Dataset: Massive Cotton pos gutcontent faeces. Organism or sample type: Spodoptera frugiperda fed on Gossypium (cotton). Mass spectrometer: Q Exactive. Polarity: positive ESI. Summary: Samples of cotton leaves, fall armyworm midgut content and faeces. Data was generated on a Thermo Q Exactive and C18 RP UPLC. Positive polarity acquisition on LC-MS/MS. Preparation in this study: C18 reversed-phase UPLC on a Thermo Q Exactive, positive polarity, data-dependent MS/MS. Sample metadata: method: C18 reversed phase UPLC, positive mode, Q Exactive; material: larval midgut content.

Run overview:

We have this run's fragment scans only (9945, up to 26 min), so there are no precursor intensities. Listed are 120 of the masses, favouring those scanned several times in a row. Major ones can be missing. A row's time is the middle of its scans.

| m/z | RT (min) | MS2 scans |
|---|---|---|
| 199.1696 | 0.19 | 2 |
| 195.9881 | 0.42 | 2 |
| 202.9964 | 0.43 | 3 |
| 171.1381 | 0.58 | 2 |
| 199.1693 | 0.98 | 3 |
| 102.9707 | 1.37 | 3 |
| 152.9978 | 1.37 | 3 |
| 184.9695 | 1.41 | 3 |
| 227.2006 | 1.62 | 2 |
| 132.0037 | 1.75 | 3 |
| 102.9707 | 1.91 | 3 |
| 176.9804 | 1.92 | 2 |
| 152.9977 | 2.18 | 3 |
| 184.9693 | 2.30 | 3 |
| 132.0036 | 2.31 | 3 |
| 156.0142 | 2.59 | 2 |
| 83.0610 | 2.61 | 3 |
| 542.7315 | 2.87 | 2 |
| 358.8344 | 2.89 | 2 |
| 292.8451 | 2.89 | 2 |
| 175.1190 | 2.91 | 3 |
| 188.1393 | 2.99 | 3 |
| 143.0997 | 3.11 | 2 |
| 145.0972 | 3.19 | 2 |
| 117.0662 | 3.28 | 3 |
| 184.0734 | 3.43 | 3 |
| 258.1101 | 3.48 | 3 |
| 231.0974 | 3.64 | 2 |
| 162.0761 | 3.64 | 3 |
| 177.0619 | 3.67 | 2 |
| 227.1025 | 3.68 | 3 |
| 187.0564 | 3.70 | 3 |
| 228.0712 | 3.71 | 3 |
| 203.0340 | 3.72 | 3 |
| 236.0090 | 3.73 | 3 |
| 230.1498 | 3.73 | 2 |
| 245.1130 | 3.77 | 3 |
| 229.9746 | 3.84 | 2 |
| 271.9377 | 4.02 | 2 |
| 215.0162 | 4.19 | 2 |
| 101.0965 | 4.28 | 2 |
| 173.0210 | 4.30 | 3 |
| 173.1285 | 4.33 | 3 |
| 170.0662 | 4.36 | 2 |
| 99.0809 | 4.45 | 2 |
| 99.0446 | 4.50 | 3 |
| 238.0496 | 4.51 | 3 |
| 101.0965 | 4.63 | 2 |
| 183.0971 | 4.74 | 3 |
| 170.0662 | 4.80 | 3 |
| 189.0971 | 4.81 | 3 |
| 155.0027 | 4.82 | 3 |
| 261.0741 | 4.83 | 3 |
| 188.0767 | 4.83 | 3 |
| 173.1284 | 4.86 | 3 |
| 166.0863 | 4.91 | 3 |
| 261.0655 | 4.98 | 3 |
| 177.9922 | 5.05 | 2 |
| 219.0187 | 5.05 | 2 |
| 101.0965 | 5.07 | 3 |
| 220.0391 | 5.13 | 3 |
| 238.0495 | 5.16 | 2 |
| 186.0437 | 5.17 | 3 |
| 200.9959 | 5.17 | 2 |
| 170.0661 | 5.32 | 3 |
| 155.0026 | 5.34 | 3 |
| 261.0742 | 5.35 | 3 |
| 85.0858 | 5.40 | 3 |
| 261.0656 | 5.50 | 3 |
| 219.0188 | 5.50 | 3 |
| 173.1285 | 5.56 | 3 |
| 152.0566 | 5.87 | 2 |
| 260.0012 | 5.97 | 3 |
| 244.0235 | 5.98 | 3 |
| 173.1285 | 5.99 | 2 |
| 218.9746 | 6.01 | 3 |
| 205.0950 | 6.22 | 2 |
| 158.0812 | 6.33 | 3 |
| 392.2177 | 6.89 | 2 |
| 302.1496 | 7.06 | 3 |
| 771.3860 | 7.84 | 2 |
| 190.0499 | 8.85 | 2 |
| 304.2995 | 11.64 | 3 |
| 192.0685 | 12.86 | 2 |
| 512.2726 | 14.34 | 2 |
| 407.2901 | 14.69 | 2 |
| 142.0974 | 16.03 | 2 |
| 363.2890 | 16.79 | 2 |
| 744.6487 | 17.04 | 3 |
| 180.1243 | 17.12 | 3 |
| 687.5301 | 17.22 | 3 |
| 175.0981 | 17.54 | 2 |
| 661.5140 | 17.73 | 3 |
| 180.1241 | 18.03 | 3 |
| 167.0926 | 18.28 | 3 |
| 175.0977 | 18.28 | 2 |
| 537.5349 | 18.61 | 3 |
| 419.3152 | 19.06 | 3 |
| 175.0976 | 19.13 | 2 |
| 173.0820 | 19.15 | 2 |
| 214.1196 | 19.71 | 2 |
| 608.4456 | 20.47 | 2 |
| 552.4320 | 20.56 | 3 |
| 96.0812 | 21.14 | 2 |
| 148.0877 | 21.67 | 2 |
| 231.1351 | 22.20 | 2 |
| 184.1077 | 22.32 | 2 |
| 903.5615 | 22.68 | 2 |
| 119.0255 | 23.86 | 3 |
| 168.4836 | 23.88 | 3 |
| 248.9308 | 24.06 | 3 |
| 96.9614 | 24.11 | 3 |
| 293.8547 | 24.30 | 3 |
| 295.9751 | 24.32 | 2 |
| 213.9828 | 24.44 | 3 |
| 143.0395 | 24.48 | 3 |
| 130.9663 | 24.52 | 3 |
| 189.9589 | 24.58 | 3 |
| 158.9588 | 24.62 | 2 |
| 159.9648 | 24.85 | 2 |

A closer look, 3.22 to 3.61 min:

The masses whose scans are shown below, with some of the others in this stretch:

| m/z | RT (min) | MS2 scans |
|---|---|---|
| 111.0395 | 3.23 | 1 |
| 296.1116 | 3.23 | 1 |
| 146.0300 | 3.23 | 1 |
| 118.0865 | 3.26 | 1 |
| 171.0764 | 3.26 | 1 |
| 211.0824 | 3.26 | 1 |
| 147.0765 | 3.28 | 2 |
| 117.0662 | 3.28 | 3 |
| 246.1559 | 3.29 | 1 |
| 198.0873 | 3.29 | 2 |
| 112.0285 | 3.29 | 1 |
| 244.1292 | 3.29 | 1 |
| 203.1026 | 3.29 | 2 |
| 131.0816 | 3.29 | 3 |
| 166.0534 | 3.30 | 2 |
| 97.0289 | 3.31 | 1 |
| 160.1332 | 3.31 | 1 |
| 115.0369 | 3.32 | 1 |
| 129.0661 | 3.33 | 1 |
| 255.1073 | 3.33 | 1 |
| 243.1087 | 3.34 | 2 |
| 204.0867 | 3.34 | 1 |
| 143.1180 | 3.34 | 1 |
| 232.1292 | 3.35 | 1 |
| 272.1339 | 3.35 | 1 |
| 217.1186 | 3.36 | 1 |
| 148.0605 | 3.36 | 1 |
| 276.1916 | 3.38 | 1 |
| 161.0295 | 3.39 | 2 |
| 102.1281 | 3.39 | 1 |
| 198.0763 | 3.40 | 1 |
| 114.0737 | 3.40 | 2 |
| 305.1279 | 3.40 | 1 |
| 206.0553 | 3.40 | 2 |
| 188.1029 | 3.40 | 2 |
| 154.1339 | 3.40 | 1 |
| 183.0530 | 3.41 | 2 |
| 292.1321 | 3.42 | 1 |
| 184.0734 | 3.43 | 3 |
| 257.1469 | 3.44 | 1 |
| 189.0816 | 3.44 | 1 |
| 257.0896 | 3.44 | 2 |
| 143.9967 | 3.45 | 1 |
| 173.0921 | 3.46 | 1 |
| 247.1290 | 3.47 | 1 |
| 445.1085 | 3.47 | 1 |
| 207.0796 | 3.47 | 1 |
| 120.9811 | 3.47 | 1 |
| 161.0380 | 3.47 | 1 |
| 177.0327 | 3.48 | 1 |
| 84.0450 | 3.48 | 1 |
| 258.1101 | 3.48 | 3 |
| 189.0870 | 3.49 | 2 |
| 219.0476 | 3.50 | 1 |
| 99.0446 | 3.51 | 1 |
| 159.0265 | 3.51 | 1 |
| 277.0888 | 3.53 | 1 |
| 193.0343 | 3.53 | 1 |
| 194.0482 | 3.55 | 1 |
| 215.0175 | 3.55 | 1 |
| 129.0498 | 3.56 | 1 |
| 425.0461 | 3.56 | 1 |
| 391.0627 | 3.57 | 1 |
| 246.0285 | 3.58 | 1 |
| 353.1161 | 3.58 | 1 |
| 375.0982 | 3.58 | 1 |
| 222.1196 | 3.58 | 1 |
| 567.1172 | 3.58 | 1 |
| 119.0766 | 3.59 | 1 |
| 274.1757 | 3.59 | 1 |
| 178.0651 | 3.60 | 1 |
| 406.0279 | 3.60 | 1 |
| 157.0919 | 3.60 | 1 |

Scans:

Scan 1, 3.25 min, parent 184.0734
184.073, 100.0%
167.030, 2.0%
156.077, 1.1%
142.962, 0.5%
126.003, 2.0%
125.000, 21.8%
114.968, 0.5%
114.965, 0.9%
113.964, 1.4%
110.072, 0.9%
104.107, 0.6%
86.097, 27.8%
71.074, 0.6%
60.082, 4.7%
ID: Composition C5H15NO4P+; not identified further.
Fragment ions:
  184.073 = precursor
  125.000 = C2H6O4P+ (loss of C3H9N)
  86.097 = C5H12N+ (loss of H3PO4)
  60.082 = C3H10N+ (loss of C2H5O4P)

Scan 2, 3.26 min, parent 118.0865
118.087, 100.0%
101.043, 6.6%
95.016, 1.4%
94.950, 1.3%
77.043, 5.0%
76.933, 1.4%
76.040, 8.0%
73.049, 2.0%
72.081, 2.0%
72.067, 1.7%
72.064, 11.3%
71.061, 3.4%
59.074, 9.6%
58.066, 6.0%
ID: Composition C5H12NO2+; not identified further.

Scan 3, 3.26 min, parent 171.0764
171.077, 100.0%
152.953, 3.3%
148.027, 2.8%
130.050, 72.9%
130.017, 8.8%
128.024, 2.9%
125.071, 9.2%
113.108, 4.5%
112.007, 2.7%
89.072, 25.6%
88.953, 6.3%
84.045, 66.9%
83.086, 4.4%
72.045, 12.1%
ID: Composition C7H11N2O3+; not identified further. Likely class: Carboxylic acids and derivatives. May be an in-source fragment.
Fragment ions:
  171.077 = precursor
  130.050 = C5H8NO3+ (loss of C2H3N)
  125.071 = C6H9N2O+ (loss of CH2O2)
  89.072 = C3H9N2O+ (loss of C4H2O2)
  84.045 = C4H6NO+ (loss of C3H5NO2)
  83.086 = C6H11+ (loss of CN2O3)
  72.045 = C3H6NO+ (loss of C4H5NO2)

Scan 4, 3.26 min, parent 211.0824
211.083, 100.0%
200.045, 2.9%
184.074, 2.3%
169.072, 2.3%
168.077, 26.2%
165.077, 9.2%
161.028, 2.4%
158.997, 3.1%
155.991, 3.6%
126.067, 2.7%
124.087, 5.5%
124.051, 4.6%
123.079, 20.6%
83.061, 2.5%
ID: Composition C8H11N4O3+; not identified further.
Fragment ions:
  211.083 = precursor
  169.072 = C6H9N4O2+ (loss of C2H2O)
  168.077 = C7H10N3O2+ (loss of HNCO)
  165.077 = C7H9N4O+ (loss of CH2O2)
  126.067 = C5H8N3O+ (loss of C3H3NO2)
  124.087 = C6H10N3+ (loss of C2HNO3)
  124.051 = C5H6N3O+ (loss of C3H5NO2)
  123.079 = C6H9N3+•
  83.061 = C4H7N2+ (loss of C4H4N2O3)

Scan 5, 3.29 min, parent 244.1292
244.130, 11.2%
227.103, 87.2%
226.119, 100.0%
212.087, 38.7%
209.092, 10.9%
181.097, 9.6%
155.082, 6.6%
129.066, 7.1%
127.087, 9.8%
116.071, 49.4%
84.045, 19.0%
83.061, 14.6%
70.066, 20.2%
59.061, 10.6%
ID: Tentatively glutaminylproline, NC(=O)CCC(N)C(=O)N1CCCC1C(=O)O or a related isomer (C10H17N3O4, [M+H]+).
Fragment ions:
  244.130 = precursor
  227.103 = C10H15N2O4+ (loss of NH3)
  226.119 = C10H16N3O3+ (loss of H2O)
  209.092 = C10H13N2O3+ (loss of H2O + NH3)
  181.097 = C9H13N2O2+ (loss of CH5NO2)
  155.082 = C7H11N2O2+ (loss of C3H7NO2)
  129.066 = C5H9N2O2+ (loss of C5H9NO2)
  127.087 = C6H11N2O+ (loss of C4H7NO3)
  116.071 = C5H10NO2+ (loss of C5H8N2O2)
  84.045 = C4H6NO+ (loss of C6H12N2O3)
  83.061 = C4H7N2+ (loss of C6H11NO4)
  70.066 = C4H8N+ (loss of C6H10N2O4)
  59.061 = C2H7N2+ (loss of C8H11NO4)

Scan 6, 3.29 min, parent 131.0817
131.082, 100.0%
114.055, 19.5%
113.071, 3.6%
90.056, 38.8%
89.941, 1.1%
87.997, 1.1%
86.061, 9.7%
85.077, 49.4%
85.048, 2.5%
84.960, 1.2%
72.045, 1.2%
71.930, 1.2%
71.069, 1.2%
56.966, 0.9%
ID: Composition C5H11N2O2+; not identified further. Likely class: Carboxylic acids and derivatives.
Fragment ions:
  131.082 = precursor
  114.055 = C5H8NO2+ (loss of NH3)
  113.071 = C5H9N2O+ (loss of H2O)
  90.056 = C3H8NO2+ (loss of C2H3N)
  86.061 = C4H8NO+ (loss of CH3NO)
  85.077 = C4H9N2+ (loss of CH2O2)

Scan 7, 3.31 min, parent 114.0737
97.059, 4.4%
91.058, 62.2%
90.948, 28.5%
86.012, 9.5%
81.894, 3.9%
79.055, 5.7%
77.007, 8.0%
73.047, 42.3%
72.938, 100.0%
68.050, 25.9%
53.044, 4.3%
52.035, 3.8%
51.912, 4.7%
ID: Formula: undetermined. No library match.

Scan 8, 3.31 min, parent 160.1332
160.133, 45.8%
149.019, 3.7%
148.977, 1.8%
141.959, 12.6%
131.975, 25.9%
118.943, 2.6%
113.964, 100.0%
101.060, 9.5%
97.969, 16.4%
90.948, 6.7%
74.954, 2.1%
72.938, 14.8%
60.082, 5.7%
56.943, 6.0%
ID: Composition C8H18NO2+; not identified further. This scan alone may not settle the call. Much of the strong signal is not assigned to this ion.

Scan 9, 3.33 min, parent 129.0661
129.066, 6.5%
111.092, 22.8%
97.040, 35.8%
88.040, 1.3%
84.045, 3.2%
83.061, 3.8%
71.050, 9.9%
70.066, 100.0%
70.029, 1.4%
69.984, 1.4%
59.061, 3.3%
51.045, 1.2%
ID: Composition C5H9N2O2+; not identified further.
Fragment ions:
  129.066 = precursor
  97.040 = C4H5N2O+ (loss of CH4O)
  71.050 = C4H7O+ (loss of CH2N2O)
  70.066 = C4H8N+ (loss of CHNO2)

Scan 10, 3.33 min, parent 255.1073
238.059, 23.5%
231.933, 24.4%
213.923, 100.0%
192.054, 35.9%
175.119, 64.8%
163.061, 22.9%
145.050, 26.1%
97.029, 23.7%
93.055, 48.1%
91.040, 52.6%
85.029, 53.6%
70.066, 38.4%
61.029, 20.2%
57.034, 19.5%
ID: Mass differences fit C6H10O5 to 93.055. Low-mass fragments fit 97.029 C5H5O2+, 93.055 C3H9O3+, 91.040 C3H7O3+, 85.029 C4H5O2+, 70.066 C4H8N+, 61.029 C2H5O2+, 57.034 C3H5O+. Possible markers: 70.066 (proline immonium). Formula: undetermined. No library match.

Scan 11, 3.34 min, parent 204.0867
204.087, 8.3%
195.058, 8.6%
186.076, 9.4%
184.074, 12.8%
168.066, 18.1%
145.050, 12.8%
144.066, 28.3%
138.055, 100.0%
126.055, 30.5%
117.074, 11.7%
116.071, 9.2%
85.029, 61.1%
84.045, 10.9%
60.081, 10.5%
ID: [M+H-H2O]+ of C8H15NO6; best candidate, uncertain: N-acetylglucosamine, CC(=O)NC1C(O)OC(CO)C(O)C1O.
Fragment ions:
  204.087 = precursor
  186.076 = C8H12NO4+ (loss of H2O)
  168.066 = C8H10NO3+ (loss of 2 H2O)
  145.050 = C6H9O4+ (loss of C2H5NO)
  144.066 = C6H10NO3+ (loss of C2H4O2)
  138.055 = C7H8NO2+
  126.055 = C6H8NO2+ (loss of C2H6O3)
  116.071 = C5H10NO2+ (loss of C3H4O3)
  85.029 = C4H5O2+ (loss of C4H9NO3)
  84.045 = C4H6NO+ (loss of C4H8O4)
  60.081 = C3H10N+ (loss of C5H4O5)
Possible structures (probability):
  N-acetylglucosamine, CC(=O)NC1C(O)OC(CO)C(O)C1O as [M+H-H2O]+ 0.55
  N-Acetyl-glucopyranosylamine, CC(=O)NC1OC(CO)C(O)C(O)C1O as [M+H-H2O]+ 0.09
  CC1=NC2C(O1)OC(CO)C(O)C2O as [M+H]+ 0.03
  other 0.33

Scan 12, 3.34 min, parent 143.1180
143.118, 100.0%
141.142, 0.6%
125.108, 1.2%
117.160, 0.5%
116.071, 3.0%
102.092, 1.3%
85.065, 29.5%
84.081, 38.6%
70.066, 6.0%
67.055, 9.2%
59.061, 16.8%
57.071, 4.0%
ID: Composition C7H15N2O+; not identified further.
Fragment ions:
  143.118 = precursor
  85.065 = C5H9O+ (loss of C2H6N2)
  84.081 = C5H10N+ (loss of C2H5NO)
  70.066 = C4H8N+ (loss of C3H7NO)
  67.055 = C5H7+ (loss of C2H8N2O)
  59.061 = C2H7N2+ (loss of C5H8O)
  57.071 = C4H9+ (loss of C3H6N2O)

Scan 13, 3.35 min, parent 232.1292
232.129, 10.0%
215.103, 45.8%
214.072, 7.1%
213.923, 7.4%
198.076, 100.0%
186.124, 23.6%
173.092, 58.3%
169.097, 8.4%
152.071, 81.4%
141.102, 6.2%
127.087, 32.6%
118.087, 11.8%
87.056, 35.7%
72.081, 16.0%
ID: Likely formula C9H17N3O4 ([M+H]+, ion C9H18N3O4+).
Fragment ions:
  232.129 = precursor
  215.103 = C9H15N2O4+ (loss of NH3)
  186.124 = C8H16N3O2+ (loss of CH2O2)
  173.092 = C7H13N2O3+ (loss of C2H5NO)
  169.097 = C8H13N2O2+ (loss of CH5NO2)
  152.071 = C8H10NO2+
  141.102 = C7H13N2O+ (loss of C2H5NO3)
  127.087 = C6H11N2O+ (loss of C3H7NO3)
  118.087 = C5H12NO2+ (loss of C4H6N2O2)
  87.056 = C3H7N2O+ (loss of C6H11NO3)
  72.081 = C4H10N+ (loss of C5H8N2O4)
Possible structures for C9H17N3O4 [M+H]+ (probability):
  Asn-Val, CC(C)C(NC(=O)C(N)CC(N)=O)C(=O)O 0.32
  other 0.68

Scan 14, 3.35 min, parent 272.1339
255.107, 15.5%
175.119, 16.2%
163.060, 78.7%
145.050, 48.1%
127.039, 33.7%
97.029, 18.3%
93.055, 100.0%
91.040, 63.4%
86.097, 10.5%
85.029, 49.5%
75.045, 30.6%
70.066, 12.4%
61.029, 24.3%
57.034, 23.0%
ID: Tentatively 2-(alpha-galactosyl)glycerol, OCC(CO)OC1OC(CO)C(O)C(O)C1O or a related isomer (C9H18O8, [M+NH4]+). Likely class: Glycerolipids.
Fragment ions:
  255.107 = C9H19O8+ (loss of NH3)
  163.060 = C6H11O5+
  145.050 = C6H9O4+
  127.039 = C6H7O3+
  97.029 = C5H5O2+
  93.055 = C3H9O3+ (loss of C6H13NO5)
  91.040 = C3H7O3+ (loss of C6H15NO5)
  85.029 = C4H5O2+
  75.045 = C3H7O2+ (loss of C6H15NO6)
  61.029 = C2H5O2+
  57.034 = C3H5O+

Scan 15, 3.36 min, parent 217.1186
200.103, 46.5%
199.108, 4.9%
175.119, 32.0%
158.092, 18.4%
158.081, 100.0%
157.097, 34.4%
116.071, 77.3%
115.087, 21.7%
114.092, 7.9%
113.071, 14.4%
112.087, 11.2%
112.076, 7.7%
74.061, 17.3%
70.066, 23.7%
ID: Likely formula C9H16N2O4 ([M+H]+, ion C9H17N2O4+). Likely class: Carboxylic acids and derivatives.
Fragment ions:
  199.108 = C9H15N2O3+ (loss of H2O)
  158.081 = C7H12NO3+ (loss of C2H5NO)
  157.097 = C7H13N2O2+ (loss of C2H4O2)
  116.071 = C5H10NO2+ (loss of C4H7NO2)
  115.087 = C5H11N2O+ (loss of C4H6O3)
  114.092 = C6H12NO+ (loss of C3H5NO3)
  113.071 = C5H9N2O+ (loss of C4H8O3)
  112.076 = C6H10NO+ (loss of C3H7NO3)
  74.061 = C3H8NO+ (loss of C6H9NO3)
  70.066 = C4H8N+ (loss of C5H9NO4)
Possible structures for C9H16N2O4 [M+H]+ (probability):
  2,5-Bis(acetylamino)pentanoic acid, CC(=O)NCCCC(NC(C)=O)C(=O)O 0.12
  5-amino-2-(diacetylamino)pentanoic acid, CC(=O)N(C(C)=O)C(CCCN)C(=O)O 0.04
  other 0.84

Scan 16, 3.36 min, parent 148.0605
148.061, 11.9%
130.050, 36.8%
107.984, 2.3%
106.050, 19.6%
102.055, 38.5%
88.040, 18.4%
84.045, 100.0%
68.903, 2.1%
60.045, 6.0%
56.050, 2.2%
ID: Composition C5H10NO4+; not identified further. Likely class: Carboxylic acids and derivatives. May be an in-source fragment.
Fragment ions:
  148.061 = precursor
  130.050 = C5H8NO3+ (loss of H2O)
  106.050 = C3H8NO3+ (loss of C2H2O)
  102.055 = C4H8NO2+ (loss of CH2O2)
  88.040 = C3H6NO2+ (loss of C2H4O2)
  84.045 = C4H6NO+ (loss of CH2O2 + H2O)
  60.045 = C2H6NO+ (loss of C3H4O3)

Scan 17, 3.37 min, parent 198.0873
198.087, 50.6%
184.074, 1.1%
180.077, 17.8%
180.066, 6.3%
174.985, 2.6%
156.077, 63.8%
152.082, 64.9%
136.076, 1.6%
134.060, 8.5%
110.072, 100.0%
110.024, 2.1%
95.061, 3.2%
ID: N-Acetylhistidine, C8H11N3O3, [M+H]+, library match (level 2). SMILES CC(=O)NC(Cc1c[nH]cn1)C(=O)O. Compound class: Organic acids and derivatives / Carboxylic acids and derivatives.
Fragment ions:
  198.087 = precursor
  180.077 = C8H10N3O2+ (loss of H2O)
  156.077 = C6H10N3O2+ (loss of C2H2O)
  152.082 = C7H10N3O+ (loss of CH2O2)
  110.072 = C5H8N3+ histidine immonium
  95.061 = C5H7N2+ (loss of C3H5NO3)

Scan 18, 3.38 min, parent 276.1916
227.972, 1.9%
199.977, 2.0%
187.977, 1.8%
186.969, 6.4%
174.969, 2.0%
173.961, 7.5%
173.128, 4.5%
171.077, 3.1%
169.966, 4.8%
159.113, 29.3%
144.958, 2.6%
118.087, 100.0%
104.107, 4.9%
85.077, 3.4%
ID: Ion formula probably C12H26N3O4+.
Fragment ions:
  173.128 = C8H17N2O2+ (loss of C4H9NO2)
  159.113 = C7H15N2O2+ (loss of C5H11NO2)
  118.087 = C5H12NO2+ (loss of C7H14N2O2)
  104.107 = C5H14NO+ (loss of C7H12N2O3)

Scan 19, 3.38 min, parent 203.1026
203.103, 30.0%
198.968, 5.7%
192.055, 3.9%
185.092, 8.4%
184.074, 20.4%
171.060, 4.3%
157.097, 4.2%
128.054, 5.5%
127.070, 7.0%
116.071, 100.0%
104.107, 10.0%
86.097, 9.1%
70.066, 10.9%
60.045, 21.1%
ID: Likely formula C8H14N2O4 ([M+H]+, ion C8H15N2O4+).
Fragment ions:
  203.103 = precursor
  185.092 = C8H13N2O3+ (loss of H2O)
  157.097 = C7H13N2O2+ (loss of CH2O2)
  116.071 = C5H10NO2+ (loss of C3H5NO2)
  104.107 = C5H14NO+ (loss of C3HNO3)
  86.097 = C5H12N+ (loss of C3H3NO4)
  70.066 = C4H8N+ (loss of C4H7NO4)
  60.045 = C2H6NO+ (loss of C6H9NO3)
Possible structures for C8H14N2O4 [M+H]+ (probability):
  Ser-Pro, NC(CO)C(=O)N1CCCC1C(=O)O 0.38
  O=C(O)C1CCCN1C(=O)CNCO (in silico) 0.06
  other 0.56

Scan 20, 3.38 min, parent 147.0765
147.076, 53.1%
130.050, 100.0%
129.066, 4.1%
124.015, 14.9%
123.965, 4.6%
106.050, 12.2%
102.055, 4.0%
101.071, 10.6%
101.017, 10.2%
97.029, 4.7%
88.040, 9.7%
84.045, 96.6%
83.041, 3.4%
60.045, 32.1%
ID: Likely Glutamine, NC(=O)CCC(N)C(=O)O (C5H10N2O3, [M+H]+). Likely class: Carboxylic acids and derivatives.
Fragment ions:
  147.076 = precursor
  130.050 = C5H8NO3+ (loss of NH3)
  129.066 = C5H9N2O2+ (loss of H2O)
  106.050 = C3H8NO3+ (loss of C2H3N)
  101.071 = C4H9N2O+ (loss of CH2O2)
  88.040 = C3H6NO2+ (loss of C2H5NO)
  84.045 = C4H6NO+ (loss of CH5NO2)
  60.045 = C2H6NO+ (loss of C3H5NO2)
Possible structures for C5H10N2O3 [M+H]+ (probability):
  Glutamine, NC(=O)CCC(N)C(=O)O 0.78
  other 0.22

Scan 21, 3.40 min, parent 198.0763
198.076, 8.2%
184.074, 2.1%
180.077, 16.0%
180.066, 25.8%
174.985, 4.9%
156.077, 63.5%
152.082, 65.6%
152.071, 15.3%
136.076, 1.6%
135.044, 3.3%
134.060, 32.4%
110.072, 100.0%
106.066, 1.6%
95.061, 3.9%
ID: Likely formula C9H11NO4 ([M+H]+, ion C9H12NO4+).

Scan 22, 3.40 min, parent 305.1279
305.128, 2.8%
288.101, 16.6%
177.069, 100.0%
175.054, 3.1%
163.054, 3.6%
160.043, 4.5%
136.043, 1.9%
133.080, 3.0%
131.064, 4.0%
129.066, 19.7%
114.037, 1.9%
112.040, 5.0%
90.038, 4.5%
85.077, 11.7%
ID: Likely formula C11H20N4O4S ([M+H]+, ion C11H21N4O4S+). Likely class: Carboxylic acids and derivatives.
Fragment ions:
  305.128 = precursor
  288.101 = C11H18N3O4S+ (loss of NH3)
  177.069 = C6H13N2O2S+ (loss of C5H8N2O2)
  160.043 = C6H10NO2S+ (loss of C5H11N3O2)
  129.066 = C5H9N2O2+ (loss of C6H12N2O2S)
  112.040 = C5H6NO2+ (loss of C6H15N3O2S)
  90.038 = C3H8NS+
  85.077 = C4H9N2+

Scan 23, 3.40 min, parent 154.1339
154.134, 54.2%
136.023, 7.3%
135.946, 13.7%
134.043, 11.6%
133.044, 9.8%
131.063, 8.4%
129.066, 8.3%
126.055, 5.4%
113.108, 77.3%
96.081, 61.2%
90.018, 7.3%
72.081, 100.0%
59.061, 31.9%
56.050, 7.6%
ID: Composition C8H16N3+; not identified further.
Fragment ions:
  154.134 = precursor
  113.108 = C6H13N2+ (loss of C2H3N)
  96.081 = C6H10N+ (loss of C2H6N2)
  72.081 = C4H10N+ (loss of C4H6N2)
  59.061 = C2H7N2+ (loss of C6H9N)
  56.050 = C3H6N+ (loss of C5H10N2)

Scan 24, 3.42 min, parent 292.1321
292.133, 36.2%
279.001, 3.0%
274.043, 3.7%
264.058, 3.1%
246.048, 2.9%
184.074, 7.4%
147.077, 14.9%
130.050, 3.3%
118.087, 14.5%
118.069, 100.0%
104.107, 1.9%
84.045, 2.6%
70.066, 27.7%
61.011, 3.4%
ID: Likely formula C11H21N3O4S ([M+H]+, ion C11H22N3O4S+).
Fragment ions:
  292.133 = precursor
  147.077 = C5H11N2O3+ (loss of C6H11NOS)
  118.087 = C5H12NO2+ (loss of C6H10N2O2S)
  118.069 = C5H12NS+ (loss of C6H10N2O4)
  70.066 = C4H8N+
Possible structures for C11H21N3O4S [M+H]+ (probability):
  CNC(CCSC)C(=O)NC(CCC(N)=O)C(=O)O (in silico) 0.22
  other 0.78

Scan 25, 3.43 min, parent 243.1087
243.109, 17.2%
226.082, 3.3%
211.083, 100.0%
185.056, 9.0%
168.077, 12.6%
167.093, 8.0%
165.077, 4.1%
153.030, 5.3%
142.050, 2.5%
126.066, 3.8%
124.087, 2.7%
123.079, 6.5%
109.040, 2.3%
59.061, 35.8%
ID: Composition C9H15N4O4+; not identified further.
Fragment ions:
  243.109 = precursor
  211.083 = C8H11N4O3+ (loss of CH4O)
  185.056 = C7H9N2O4+ (loss of C2H6N2)
  168.077 = C7H10N3O2+ (loss of C2H5NO2)
  167.093 = C7H11N4O+ (loss of C2H4O3)
  165.077 = C7H9N4O+ (loss of C2H6O3)
  153.030 = C6H5N2O3+ (loss of C3H10N2O)
  59.061 = C2H7N2+ (loss of C7H8N2O4)

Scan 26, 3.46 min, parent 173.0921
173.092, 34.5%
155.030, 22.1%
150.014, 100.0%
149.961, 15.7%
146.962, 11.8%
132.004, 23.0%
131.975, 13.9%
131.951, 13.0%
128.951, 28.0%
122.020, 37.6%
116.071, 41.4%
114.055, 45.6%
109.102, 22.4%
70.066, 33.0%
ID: Likely formula C7H12N2O3 ([M+H]+, ion C7H13N2O3+). Much of the strong signal is not assigned to this ion.

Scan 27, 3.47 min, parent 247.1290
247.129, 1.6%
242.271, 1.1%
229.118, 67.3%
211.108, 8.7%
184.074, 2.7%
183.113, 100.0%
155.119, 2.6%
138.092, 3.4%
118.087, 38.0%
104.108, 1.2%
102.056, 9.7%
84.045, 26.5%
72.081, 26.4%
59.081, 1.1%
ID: Tentatively H-glu-val-oh, CC(C)C(NC(=O)C(N)CCC(=O)O)C(=O)O or a related isomer (C10H18N2O5, [M+H]+). Likely class: Carboxylic acids and derivatives.
Fragment ions:
  247.129 = precursor
  229.118 = C10H17N2O4+ (loss of H2O)
  211.108 = C10H15N2O3+ (loss of 2 H2O)
  183.113 = C9H15N2O2+ (loss of CH2O2 + H2O)
  118.087 = C5H12NO2+ (loss of C5H7NO3)
  102.056 = C4H8NO2+ (loss of C6H11NO3)
  84.045 = C4H6NO+ (loss of C6H13NO4)
  72.081 = C4H10N+ (loss of C6H9NO5)

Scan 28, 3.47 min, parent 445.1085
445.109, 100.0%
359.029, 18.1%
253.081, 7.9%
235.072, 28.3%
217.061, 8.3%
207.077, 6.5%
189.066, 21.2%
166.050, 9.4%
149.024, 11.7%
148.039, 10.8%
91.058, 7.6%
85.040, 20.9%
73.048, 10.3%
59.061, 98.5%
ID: C17H21N2O12+ fits the precursor's mass; [M+H]+ of C17H20N2O12. Structure not assigned.
Fragment ions:
  445.109 = precursor
  359.029 = C16H9NO9+•
  235.072 = C11H11N2O4+
  217.061 = C11H9N2O3+
  207.077 = C10H11N2O3+
  189.066 = C10H9N2O2+
  166.050 = C8H8NO3+
  149.024 = C8H5O3+
  148.039 = C8H6NO2+
  85.040 = C3H5N2O+
  59.061 = C2H7N2+

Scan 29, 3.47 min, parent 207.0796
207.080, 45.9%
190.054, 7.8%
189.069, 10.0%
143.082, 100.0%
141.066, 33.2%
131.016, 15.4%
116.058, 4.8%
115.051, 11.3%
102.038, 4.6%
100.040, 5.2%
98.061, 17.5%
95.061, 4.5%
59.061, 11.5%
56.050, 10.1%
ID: Likely formula C7H14N2O3S ([M+H]+, ion C7H15N2O3S+). Likely class: Carboxylic acids and derivatives.
Fragment ions:
  207.080 = precursor
  190.054 = C7H12NO3S+ (loss of NH3)
  189.069 = C7H13N2O2S+ (loss of H2O)
  143.082 = C6H11N2O2+ (loss of CH4OS)
  141.066 = C6H9N2O2+
  131.016 = C5H7O2S+ (loss of C2H8N2O)
  115.051 = C4H7N2O2+ (loss of C3H8OS)
  102.038 = C4H8NS+ (loss of C3H7NO3)
  100.040 = C4H6NO2+ (loss of C3H9NOS)
  98.061 = C5H8NO+ (loss of C2H7NO2S)
  95.061 = C5H7N2+
  59.061 = C2H7N2+ (loss of C5H8O3S)
  56.050 = C3H6N+ (loss of C4H9NO3S)

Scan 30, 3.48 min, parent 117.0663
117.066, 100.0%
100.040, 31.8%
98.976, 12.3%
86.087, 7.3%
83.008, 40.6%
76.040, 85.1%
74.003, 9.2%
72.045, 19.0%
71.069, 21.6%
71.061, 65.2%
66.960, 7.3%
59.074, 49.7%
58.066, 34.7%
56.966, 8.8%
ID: Ion formula probably C4H9N2O2+.
Fragment ions:
  117.066 = precursor
  100.040 = C4H6NO2+ (loss of NH3)
  76.040 = C2H6NO2+ (loss of C2H3N)
  72.045 = C3H6NO+ (loss of CH3NO)
  71.061 = C3H7N2+ (loss of CH2O2)
  58.066 = C3H8N+ (loss of CHNO2)

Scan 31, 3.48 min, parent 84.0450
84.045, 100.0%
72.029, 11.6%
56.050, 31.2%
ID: Likely formula C4H5NO ([M+H]+, ion C4H6NO+).
Fragment ions:
  84.045 = precursor
  56.050 = C3H6N+ (loss of CO)

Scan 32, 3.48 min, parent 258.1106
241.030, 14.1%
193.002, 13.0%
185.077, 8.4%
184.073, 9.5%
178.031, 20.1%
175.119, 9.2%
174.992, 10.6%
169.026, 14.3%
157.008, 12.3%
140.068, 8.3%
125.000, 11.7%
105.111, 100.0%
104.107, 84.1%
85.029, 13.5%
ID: Composition C8H21NO6P+; not identified further. Much of the strong signal is not assigned to this ion.

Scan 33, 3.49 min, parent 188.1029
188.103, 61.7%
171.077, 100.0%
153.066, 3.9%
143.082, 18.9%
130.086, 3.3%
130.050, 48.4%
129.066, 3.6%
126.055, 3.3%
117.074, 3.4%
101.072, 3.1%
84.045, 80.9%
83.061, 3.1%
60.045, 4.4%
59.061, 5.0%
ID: Likely formula C7H13N3O3 ([M+H]+, ion C7H14N3O3+). Likely class: Carboxylic acids and derivatives.
Fragment ions:
  188.103 = precursor
  171.077 = C7H11N2O3+ (loss of NH3)
  143.082 = C6H11N2O2+ (loss of CH3NO)
  130.050 = C5H8NO3+ (loss of C2H6N2)
  84.045 = C4H6NO+ (loss of C3H8N2O2)
  60.045 = C2H6NO+ (loss of C5H8N2O2)
  59.061 = C2H7N2+ (loss of C5H7NO3)
Possible structures for C7H13N3O3 [M+H]+ (probability):
  CC(=N)NC(=O)CCC(N)C(=O)O (in silico) 0.13
  CC(=O)NC(CCC(=N)N)C(=O)O (in silico) 0.05
  5-amino-2-(1-aminoethylideneamino)-5-oxopentanoic acid, CC(N)=NC(CCC(N)=O)C(=O)O 0.05
  other 0.77

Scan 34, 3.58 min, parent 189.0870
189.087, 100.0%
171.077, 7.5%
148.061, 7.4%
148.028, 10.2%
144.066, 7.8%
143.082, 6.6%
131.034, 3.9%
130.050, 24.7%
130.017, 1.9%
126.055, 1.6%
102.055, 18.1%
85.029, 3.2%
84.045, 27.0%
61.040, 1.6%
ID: Likely formula C7H12N2O4 ([M+H]+, ion C7H13N2O4+). Likely class: Carboxylic acids and derivatives.
Fragment ions:
  189.087 = precursor
  171.077 = C7H11N2O3+ (loss of H2O)
  148.061 = C5H10NO4+ (loss of C2H3N)
  144.066 = C6H10NO3+ (loss of CH3NO)
  143.082 = C6H11N2O2+ (loss of CH2O2)
  131.034 = C5H7O4+ (loss of C2H6N2)
  130.050 = C5H8NO3+ (loss of C2H5NO)
  126.055 = C6H8NO2+ (loss of CH5NO2)
  102.055 = C4H8NO2+ (loss of C3H5NO2)
  85.029 = C4H5O2+ (loss of C3H8N2O2)
  84.045 = C4H6NO+ (loss of C3H7NO3)
Possible structures for C7H12N2O4 [M+H]+ (probability):
  2-(1-aminoethylideneamino)pentanedioic acid, CC(N)=NC(CCC(=O)O)C(=O)O 0.44
  2-(ethyldiazenyl)pentanedioic acid, CCN=NC(CCC(=O)O)C(=O)O 0.06
  2-(methyliminomethylamino)pentanedioic acid, CN=CNC(CCC(=O)O)C(=O)O 0.05
  other 0.45

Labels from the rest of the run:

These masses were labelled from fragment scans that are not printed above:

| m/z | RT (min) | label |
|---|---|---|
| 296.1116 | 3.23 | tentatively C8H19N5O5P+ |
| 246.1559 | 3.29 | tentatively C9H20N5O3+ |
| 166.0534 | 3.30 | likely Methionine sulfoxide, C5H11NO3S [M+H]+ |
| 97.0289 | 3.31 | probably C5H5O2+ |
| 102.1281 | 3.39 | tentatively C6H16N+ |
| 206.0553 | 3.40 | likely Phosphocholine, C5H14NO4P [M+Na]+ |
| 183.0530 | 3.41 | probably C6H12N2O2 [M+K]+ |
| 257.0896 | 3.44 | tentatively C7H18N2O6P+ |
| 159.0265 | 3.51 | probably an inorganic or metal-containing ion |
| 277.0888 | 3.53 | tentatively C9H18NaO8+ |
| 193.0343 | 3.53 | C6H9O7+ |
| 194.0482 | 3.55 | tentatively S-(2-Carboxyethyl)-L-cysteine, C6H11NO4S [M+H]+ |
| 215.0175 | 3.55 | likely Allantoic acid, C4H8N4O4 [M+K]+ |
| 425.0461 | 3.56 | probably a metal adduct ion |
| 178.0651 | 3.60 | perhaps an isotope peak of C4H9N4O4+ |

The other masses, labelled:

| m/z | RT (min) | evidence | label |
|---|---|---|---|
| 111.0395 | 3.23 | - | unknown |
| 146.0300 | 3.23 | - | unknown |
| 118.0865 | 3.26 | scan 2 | probably C5H12NO2+ |
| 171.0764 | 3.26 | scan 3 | C7H11N2O3+ |
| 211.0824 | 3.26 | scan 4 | C8H11N4O3+ |
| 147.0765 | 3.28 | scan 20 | likely Glutamine, C5H10N2O3 [M+H]+ |
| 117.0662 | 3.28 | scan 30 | tentatively C4H9N2O2+ |
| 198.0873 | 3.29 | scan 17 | putatively N-Acetylhistidine, C8H11N3O3 [M+H]+ |
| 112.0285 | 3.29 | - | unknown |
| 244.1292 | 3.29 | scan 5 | tentatively glutaminylproline or an isomer, C10H17N3O4 [M+H]+ |
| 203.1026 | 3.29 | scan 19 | probably C8H14N2O4 [M+H]+ |
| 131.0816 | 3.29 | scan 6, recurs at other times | C5H11N2O2+ (perhaps background, or a peak's tail) |
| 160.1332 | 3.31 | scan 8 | probably C8H18NO2+ (the spectrum may be mixed) |
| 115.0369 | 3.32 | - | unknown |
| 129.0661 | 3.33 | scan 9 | C5H9N2O2+ |
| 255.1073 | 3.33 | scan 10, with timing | probably [M+H]+ of the molecule that gives 272.1339 (tentatively 2-(alpha-galactosyl)glycerol or an isomer) |
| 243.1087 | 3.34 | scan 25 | C9H15N4O4+ |
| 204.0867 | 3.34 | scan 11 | tentatively N-acetylglucosamine, C8H15NO6 [M+H-H2O]+ |
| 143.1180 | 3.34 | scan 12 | C7H15N2O+ |
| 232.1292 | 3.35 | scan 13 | probably C9H17N3O4 [M+H]+ |
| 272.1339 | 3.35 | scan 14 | tentatively 2-(alpha-galactosyl)glycerol or an isomer, C9H18O8 [M+NH4]+ |
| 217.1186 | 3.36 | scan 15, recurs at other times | probably C9H16N2O4 [M+H]+ (perhaps background, or a peak's tail) |
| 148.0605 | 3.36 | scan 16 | C5H10NO4+ |
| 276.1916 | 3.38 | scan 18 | tentatively C12H26N3O4+ |
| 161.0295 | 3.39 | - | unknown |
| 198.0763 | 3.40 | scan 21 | probably C9H11NO4 [M+H]+ |
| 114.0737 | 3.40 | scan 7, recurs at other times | unknown (perhaps background, or a peak's tail) |
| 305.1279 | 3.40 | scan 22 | probably C11H20N4O4S [M+H]+ |
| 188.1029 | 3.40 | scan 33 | probably C7H13N3O3 [M+H]+ |
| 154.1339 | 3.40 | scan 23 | C8H16N3+ |
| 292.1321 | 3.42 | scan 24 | probably C11H21N3O4S [M+H]+ |
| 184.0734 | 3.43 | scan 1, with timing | probably [M+H]+ of the molecule that gives 206.0553 (likely Phosphocholine) |
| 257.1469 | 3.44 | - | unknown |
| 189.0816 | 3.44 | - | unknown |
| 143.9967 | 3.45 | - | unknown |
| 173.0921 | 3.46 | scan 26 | probably C7H12N2O3 [M+H]+ (the spectrum may be mixed) |
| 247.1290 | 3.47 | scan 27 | tentatively H-glu-val-oh or an isomer, C10H18N2O5 [M+H]+ |
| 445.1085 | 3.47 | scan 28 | probably C17H20N2O12 [M+H]+ |
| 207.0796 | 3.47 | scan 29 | probably C7H14N2O3S [M+H]+ |
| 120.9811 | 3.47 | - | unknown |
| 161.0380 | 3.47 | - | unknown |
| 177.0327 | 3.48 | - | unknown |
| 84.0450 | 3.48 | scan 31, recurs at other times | probably C4H5NO [M+H]+ (perhaps background, or a peak's tail) |
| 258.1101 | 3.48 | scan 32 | probably C8H21NO6P+ (the spectrum may be mixed) |
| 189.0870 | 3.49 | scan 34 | probably C7H12N2O4 [M+H]+ |
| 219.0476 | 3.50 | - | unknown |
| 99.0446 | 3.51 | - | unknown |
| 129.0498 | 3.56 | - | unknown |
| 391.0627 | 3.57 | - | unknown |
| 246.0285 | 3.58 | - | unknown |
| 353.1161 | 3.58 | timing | probably [2M+H]+ of the molecule that gives 215.0175 (likely Allantoic acid) |
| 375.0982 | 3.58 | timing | probably [2M+Na]+ of the molecule that gives 215.0175 (likely Allantoic acid) |
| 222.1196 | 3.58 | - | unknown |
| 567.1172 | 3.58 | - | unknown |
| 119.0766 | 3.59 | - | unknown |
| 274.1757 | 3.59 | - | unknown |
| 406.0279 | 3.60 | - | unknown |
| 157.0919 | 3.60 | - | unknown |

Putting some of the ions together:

- At 3.35 min, 2 masses probably come from one molecule, tentatively 2-(alpha-galactosyl)glycerol or an isomer (C9H18O8): 272.1339 [M+NH4]+ and 255.1073 [M+H]+.
- At 3.40 min, 2 masses probably come from one molecule, likely Phosphocholine (C5H14NO4P): 206.0553 [M+Na]+ and 184.0734 [M+H]+.
- At 3.55 min, 3 masses probably come from one molecule, likely Allantoic acid (C4H8N4O4): 215.0175 [M+K]+, 353.1161 [2M+H]+ and 375.0982 [2M+Na]+.